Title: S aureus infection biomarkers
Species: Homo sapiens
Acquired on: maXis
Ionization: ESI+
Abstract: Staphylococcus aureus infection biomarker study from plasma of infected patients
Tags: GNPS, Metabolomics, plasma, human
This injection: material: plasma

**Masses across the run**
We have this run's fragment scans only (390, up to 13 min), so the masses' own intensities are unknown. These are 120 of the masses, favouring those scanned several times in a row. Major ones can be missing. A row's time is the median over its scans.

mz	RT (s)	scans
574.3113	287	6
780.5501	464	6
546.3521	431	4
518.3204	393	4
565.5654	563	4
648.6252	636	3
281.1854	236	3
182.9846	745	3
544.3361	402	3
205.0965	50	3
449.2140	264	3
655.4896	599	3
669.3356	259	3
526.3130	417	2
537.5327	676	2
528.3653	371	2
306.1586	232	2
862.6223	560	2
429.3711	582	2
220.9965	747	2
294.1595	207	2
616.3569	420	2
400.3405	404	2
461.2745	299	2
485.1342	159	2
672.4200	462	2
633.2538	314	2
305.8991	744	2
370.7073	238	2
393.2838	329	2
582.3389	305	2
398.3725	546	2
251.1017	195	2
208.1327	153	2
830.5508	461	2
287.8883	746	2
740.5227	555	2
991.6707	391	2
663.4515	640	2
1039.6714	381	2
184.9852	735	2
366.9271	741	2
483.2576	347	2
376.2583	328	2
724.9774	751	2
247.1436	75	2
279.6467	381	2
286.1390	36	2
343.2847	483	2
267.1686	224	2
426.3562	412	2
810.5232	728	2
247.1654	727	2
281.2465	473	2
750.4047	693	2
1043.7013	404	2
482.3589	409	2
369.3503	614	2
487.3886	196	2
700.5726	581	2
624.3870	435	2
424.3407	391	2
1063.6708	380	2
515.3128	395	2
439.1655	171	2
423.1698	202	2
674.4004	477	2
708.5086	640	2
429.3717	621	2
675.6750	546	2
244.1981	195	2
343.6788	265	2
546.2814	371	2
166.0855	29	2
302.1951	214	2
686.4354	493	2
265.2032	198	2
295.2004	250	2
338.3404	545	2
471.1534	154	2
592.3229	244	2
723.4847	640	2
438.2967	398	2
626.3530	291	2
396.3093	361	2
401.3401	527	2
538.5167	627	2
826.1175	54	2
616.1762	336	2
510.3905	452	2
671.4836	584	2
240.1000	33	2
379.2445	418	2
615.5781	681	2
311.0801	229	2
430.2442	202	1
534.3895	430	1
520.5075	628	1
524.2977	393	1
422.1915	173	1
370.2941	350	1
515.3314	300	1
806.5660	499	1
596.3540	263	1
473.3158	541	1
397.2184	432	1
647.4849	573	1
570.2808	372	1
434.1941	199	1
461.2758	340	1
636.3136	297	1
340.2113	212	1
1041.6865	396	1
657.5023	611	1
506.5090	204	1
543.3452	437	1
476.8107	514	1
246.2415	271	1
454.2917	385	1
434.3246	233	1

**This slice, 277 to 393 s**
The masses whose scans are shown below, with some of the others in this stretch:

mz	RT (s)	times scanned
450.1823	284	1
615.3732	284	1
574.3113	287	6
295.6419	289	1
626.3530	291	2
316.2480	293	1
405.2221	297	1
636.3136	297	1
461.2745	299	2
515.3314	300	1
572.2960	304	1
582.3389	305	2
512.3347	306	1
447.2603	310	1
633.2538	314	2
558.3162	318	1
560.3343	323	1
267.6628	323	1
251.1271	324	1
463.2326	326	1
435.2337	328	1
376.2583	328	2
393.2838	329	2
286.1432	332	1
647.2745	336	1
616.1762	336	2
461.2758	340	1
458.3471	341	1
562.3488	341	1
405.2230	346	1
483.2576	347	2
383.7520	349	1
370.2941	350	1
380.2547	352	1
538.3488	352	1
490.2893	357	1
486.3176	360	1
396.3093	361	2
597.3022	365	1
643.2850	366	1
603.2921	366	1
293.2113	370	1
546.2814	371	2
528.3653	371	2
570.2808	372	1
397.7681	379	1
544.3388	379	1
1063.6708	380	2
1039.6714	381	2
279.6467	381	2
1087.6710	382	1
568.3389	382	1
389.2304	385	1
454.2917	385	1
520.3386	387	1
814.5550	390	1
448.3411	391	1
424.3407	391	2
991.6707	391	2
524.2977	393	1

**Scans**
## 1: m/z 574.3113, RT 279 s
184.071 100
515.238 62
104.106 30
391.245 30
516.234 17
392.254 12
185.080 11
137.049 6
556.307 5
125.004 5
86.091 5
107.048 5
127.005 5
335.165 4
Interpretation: Tentative composition C26H50NNaO9P+. This ion alone may not settle the call. Estimated probability 0.84.
Peaks:
104.106: C5H14NO+
107.048: C7H7O+
185.080: C9H13O4+
515.238: C23H41NaO9P+ loss of C3H9N

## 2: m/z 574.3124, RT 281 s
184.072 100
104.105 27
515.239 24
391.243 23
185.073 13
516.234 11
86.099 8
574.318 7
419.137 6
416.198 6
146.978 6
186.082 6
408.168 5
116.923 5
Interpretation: Tentative composition C26H50NNaO9P+. This ion alone may not settle the call. Estimated probability 0.80.
Peaks:
391.243: C21H36NaO5+

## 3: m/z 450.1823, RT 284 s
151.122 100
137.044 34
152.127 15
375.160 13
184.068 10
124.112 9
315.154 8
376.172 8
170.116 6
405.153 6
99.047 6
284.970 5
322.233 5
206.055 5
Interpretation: Small ions: 151.122 C9H15N2+, 124.112 C8H14N+.

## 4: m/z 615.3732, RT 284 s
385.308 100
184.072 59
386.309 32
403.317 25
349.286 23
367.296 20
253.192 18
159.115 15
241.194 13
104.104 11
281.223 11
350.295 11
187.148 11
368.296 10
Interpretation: Not annotated.

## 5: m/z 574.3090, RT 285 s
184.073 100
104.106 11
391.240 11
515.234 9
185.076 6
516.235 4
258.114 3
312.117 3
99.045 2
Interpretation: Tentative composition C26H50NNaO9P+. Estimated probability 0.89. Likely class: Glycerophospholipids. This ion alone may not settle the call.
Peaks:
104.106: C5H14NO+
515.234: C23H41NaO9P+ loss of C3H9N

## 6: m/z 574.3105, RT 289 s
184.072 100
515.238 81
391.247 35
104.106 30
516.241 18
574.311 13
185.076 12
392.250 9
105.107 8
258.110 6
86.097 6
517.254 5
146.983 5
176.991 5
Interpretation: The ion is C26H50NNaO9P+. Estimated probability 0.97. Likely class: Glycerophospholipids.
Peaks:
86.097: C5H12N+
104.106: C5H14NO+
146.983: C4H4O4P+
176.991: C3H7NaO5P+
391.247: C23H35O5+
515.238: C23H41NaO9P+ loss of C3H9N
574.311: C26H50NNaO9P+ precursor

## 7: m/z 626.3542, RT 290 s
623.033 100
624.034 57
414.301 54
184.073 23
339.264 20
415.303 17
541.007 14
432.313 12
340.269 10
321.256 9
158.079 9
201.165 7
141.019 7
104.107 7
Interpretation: Likely formula C32H51NO11 ([M+H]+, ion C32H52NO11+). Much of the strong signal is not assigned to this ion.

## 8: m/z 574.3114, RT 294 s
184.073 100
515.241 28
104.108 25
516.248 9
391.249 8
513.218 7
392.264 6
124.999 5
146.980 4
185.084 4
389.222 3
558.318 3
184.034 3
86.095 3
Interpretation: Tentative composition C26H50NNaO9P+. This ion alone may not settle the call. Estimated probability 0.76.
Peaks:
104.108: C5H14NO+
146.980: C2H5NaO4P+

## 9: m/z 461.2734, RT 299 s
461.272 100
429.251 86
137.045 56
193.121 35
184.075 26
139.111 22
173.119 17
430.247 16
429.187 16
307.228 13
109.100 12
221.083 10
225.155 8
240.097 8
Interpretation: Unknown.

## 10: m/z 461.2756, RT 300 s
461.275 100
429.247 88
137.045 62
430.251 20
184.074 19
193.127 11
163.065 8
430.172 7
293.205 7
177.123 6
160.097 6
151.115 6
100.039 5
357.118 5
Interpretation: Small ions: 100.039 C4H6NO2+.

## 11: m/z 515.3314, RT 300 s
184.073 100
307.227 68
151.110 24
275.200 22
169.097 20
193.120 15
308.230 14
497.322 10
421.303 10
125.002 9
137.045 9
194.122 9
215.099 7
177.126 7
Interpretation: Small ions: 169.097 C8H13N2O2+, 137.045 C5H5N4O+.

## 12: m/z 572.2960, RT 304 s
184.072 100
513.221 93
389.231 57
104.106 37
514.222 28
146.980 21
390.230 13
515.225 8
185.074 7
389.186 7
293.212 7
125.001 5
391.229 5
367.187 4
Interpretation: Tentative composition C26H48NNaO9P+. This ion alone may not settle the call. Estimated probability 0.50.
Peaks:
104.106: C5H14NO+
146.980: C3HNO6+•
367.187: C16H32O7P+
389.231: C23H33O5+
513.221: C23H39NaO9P+ loss of C3H9N

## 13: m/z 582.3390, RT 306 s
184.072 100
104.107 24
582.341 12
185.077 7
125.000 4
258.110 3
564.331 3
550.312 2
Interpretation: Small ions: 104.107 C5H14NO+. Ranked ion formulas (unconfirmed): C32H49NNaO7+, score 0.55. Top candidate: [M+Na]+ of C32H49NO7.

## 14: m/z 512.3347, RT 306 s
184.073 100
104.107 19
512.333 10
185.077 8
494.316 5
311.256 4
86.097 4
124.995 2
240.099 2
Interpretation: A weak lead: LPC 16:0;O, C24H50NO8P, [M+H]+. Estimated probability 0.98.
Peaks:
104.107: C5H14NO+
311.256: C19H35O3+
512.333: C24H51NO8P+ precursor

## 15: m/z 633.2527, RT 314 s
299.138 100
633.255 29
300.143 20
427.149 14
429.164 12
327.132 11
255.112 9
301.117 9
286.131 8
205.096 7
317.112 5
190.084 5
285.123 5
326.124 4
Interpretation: Tentative composition C33H37N4O9+. Estimated probability 0.66.
Peaks:
205.096: C11H13N2O2+
255.112: C15H15N2O2+
285.123: C16H17N2O3+
299.138: C17H19N2O3+
301.117: C16H17N2O4+
317.112: C16H17N2O5+
327.132: C18H19N2O4+
427.149: C22H23N2O7+
429.164: C22H25N2O7+
633.255: C33H37N4O9+ precursor

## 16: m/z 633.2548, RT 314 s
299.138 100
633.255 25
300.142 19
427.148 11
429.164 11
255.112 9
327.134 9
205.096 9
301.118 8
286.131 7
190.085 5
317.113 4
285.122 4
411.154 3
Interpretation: Tentative composition C33H37N4O9+. Estimated probability 0.66.
Peaks:
190.085: C11H12NO2+
205.096: C11H13N2O2+
255.112: C15H15N2O2+
299.138: C17H19N2O3+
301.118: C16H17N2O4+
327.134: C18H19N2O4+
427.148: C22H23N2O7+
429.164: C22H25N2O7+
633.255: C33H37N4O9+ precursor

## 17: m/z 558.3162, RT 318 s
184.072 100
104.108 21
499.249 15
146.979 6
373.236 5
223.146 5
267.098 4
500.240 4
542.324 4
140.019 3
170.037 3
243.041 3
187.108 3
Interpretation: The ion is C26H50NNaO8P+. Estimated probability 0.94.
Peaks:
373.236: C23H33O4+

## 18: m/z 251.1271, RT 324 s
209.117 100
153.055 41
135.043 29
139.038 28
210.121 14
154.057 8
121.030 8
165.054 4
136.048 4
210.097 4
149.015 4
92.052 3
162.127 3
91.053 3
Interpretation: Likely formula C14H18O4 ([M+H]+, ion C14H19O4+). Estimated probability 0.79.
Peaks:
135.043: C8H7O2+
139.038: C7H7O3+
153.055: C8H9O3+ loss of C6H10O
165.054: C9H9O3+ loss of C5H10O
209.117: C12H17O3+ loss of C2H2O

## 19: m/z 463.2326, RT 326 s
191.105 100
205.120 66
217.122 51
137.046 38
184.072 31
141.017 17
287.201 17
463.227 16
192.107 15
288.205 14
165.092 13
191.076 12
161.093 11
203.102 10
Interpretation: Precursor loses C6H8O6 to 287.201.

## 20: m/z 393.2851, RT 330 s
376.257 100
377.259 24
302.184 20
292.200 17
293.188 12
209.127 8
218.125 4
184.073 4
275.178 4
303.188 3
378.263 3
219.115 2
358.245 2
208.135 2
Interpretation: [M+NH4]+ of C21H33N3O3; best candidate, uncertain: CC(C)(C)C(=O)Nc1cc(NC(=O)C(C)(C)C)cc(NC(=O)C(C)(C)C)c1. Estimated probability 0.67.
Structure candidates for C21H33N3O3 [M+NH4]+, most likely first:
CC(C)(C)C(=O)Nc1cc(NC(=O)C(C)(C)C)cc(NC(=O)C(C)(C)C)c1, p=67%
N-[3,5-bis(2-methylbutanoylamino)phenyl]-2-methylbutanamide, CCC(C)C(=O)Nc1cc(NC(=O)C(C)CC)cc(NC(=O)C(C)CC)c1, p=5%
other, p=28%
Peaks:
209.127: C11H17N2O2+
292.200: C16H26N3O2+
293.188: C19H23N3+•
376.257: C21H34N3O3+ loss of NH3

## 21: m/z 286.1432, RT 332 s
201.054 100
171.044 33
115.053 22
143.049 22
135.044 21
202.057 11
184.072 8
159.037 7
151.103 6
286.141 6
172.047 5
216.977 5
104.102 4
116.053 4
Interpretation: Tentative composition C17H20NO3+. This spectrum alone may not be enough to confirm it. Estimated probability 0.64.
Peaks:
135.044: C8H7O2+
143.049: C10H7O+
171.044: C11H7O2+
201.054: C12H9O3+ loss of C5H11N
286.141: C17H20NO3+ precursor

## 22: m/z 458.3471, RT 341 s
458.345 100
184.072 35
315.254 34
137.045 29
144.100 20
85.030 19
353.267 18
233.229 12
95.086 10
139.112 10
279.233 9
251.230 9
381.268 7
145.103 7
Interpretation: No annotation.

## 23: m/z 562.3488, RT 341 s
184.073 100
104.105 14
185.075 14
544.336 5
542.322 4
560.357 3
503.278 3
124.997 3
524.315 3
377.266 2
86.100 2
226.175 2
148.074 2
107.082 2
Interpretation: Tentative composition C26H54NNaO8P+. This ion alone may not settle the call. Estimated probability 0.72.
Peaks:
544.336: C26H52NNaO7P+ loss of H2O

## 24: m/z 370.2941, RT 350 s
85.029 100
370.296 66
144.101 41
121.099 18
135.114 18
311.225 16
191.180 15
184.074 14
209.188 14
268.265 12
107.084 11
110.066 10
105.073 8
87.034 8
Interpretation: Unknown.

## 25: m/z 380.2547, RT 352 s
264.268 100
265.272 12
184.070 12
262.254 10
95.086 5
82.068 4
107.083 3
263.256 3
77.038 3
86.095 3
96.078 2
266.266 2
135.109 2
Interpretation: The ion is C18H39NO5P+. This scan alone may not settle the call.

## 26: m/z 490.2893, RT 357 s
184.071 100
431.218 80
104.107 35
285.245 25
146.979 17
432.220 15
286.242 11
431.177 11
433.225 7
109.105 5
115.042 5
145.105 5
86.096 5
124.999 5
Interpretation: The ion is C22H46NNaO7P+. This ion alone may not settle the call.

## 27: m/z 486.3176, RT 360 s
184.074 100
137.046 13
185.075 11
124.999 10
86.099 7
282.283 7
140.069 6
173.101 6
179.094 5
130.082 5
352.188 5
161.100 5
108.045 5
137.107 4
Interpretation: Tentative composition C22H49NO8P+. This ion alone may not settle the call.

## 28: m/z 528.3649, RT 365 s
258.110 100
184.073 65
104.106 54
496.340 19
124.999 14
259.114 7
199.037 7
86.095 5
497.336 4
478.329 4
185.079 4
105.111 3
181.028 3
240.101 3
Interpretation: Precursor loses CH4O to 496.340. Small ions: 104.106 C5H14NO+.

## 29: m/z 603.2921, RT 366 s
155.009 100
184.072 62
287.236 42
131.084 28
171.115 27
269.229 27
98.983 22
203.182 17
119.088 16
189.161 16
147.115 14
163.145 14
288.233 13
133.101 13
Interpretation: Small ions: 133.101 C10H13+, 131.084 C10H11+.

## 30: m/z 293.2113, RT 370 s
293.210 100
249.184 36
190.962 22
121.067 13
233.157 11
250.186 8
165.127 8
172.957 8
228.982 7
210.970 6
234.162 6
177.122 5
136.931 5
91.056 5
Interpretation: Tentative composition C18H29O3+. This scan alone may not settle the call.

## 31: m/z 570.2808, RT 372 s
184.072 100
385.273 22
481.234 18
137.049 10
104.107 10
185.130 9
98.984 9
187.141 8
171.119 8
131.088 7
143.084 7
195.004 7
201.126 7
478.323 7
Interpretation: A weak lead: LPS 22:6, C28H44NO9P, [M+H]+. Estimated probability 0.59.
Peaks:
98.984: H4O4P+
104.107: C5H14NO+
143.084: C11H11+
195.004: C5H8O6P+
201.126: C14H17O+
385.273: C25H37O3+
481.234: C25H38O7P+ loss of C3H7NO2

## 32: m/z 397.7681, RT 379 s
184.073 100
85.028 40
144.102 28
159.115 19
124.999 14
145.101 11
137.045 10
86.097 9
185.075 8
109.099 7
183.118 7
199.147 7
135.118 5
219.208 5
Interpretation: Small ions: 145.101 C11H13+, 144.102 C7H14NO2+, 85.028 C4H5O2+.

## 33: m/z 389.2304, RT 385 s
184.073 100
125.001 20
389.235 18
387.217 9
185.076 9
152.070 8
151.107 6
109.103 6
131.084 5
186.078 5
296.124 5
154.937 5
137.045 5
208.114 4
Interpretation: Small ions: 152.070 C8H10NO2+, 151.107 C5H15N2O3+, 131.084 C10H11+.

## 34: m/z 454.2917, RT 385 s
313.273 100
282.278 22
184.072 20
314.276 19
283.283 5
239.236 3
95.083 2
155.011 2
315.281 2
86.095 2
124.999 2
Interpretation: The ion is C21H45NO7P+. Estimated probability 1.00. Likely class: Glycerophospholipids.
Peaks:
282.278: C18H36NO+
313.273: C19H37O3+

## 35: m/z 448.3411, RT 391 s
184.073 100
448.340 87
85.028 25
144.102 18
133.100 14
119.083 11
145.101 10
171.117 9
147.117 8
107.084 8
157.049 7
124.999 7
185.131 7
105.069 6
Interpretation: Ranked ion formulas (unconfirmed): C27H46NO4+, score 0.86. Top candidate: [M+H]+ of C27H45NO4. Under C27H46NO4+: assigned ions: 185.131 C14H17+, 171.117 C13H15+, 157.049 C7H9O4+, 147.117 C11H15+, 145.101 C11H13+, 144.102 C7H14NO2+, 133.100 C10H13+, 107.084 C8H11+, 105.069 C8H9+, 85.028 C4H5O2+.

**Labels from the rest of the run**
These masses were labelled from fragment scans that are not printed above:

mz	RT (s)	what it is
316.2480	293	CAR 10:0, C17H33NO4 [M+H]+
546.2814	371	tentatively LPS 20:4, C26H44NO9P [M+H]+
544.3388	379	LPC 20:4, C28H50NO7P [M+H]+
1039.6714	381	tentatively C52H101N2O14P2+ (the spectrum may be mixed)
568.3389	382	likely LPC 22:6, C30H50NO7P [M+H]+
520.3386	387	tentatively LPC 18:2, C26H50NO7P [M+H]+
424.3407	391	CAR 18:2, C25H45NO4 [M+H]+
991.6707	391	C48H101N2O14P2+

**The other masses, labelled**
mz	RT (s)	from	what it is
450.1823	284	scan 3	unknown
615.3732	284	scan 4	unknown
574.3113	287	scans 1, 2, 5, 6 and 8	tentatively C26H50NNaO9P+
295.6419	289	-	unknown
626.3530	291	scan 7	probably C32H51NO11 [M+H]+ (the spectrum may be mixed)
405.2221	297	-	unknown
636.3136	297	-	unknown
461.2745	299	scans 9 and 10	unknown
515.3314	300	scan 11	unknown
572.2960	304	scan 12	tentatively C26H48NNaO9P+
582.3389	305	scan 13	unknown
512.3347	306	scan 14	tentatively LPC 16:0;O, C24H50NO8P [M+H]+
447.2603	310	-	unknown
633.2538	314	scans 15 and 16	tentatively C33H37N4O9+
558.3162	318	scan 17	C26H50NNaO8P+
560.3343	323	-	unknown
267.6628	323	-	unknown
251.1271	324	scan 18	probably C14H18O4 [M+H]+
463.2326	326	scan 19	unknown
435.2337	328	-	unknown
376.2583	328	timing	probably [M+H]+ of the molecule that gives 393.2838 (C21H33N3O3), usually a lab contaminant
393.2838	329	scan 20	tentatively CC(C)(C)C(=O)Nc1cc(NC(=O)C(C)(C)C)cc(NC(=O)C(C)(C)C)c1, C21H33N3O3 [M+NH4]+, usually a lab contaminant
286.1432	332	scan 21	tentatively C17H20NO3+
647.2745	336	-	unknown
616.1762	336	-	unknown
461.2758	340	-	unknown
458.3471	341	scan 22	unknown
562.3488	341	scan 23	tentatively C26H54NNaO8P+
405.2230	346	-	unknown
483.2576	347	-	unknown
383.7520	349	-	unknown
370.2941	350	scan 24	unknown
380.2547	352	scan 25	probably C18H39NO5P+
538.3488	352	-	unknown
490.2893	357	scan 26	probably C22H46NNaO7P+
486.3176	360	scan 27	tentatively C22H49NO8P+
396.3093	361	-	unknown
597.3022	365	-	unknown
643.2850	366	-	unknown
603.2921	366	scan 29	unknown
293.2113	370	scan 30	tentatively C18H29O3+
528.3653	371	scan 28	unknown
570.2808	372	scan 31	tentatively LPS 22:6, C28H44NO9P [M+H]+
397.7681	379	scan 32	unknown
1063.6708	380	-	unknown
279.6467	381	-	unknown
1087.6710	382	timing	probably [2M+H]+ of the molecule that gives 544.3388 (LPC 20:4)
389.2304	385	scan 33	unknown
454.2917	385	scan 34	C21H45NO7P+
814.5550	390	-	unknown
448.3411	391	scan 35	unknown
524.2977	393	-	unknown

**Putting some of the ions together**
- At 329 s, 2 masses probably come from one molecule, tentatively CC(C)(C)C(=O)Nc1cc(NC(=O)C(C)(C)C)cc(NC(=O)C(C)(C)C)c1 (C21H33N3O3), usually a lab contaminant: 393.2838 [M+NH4]+ and 376.2583 [M+H]+.
- At 379 s, 2 masses probably come from one molecule, LPC 20:4 (C28H50NO7P): 544.3388 [M+H]+ and 1087.6710 [2M+H]+.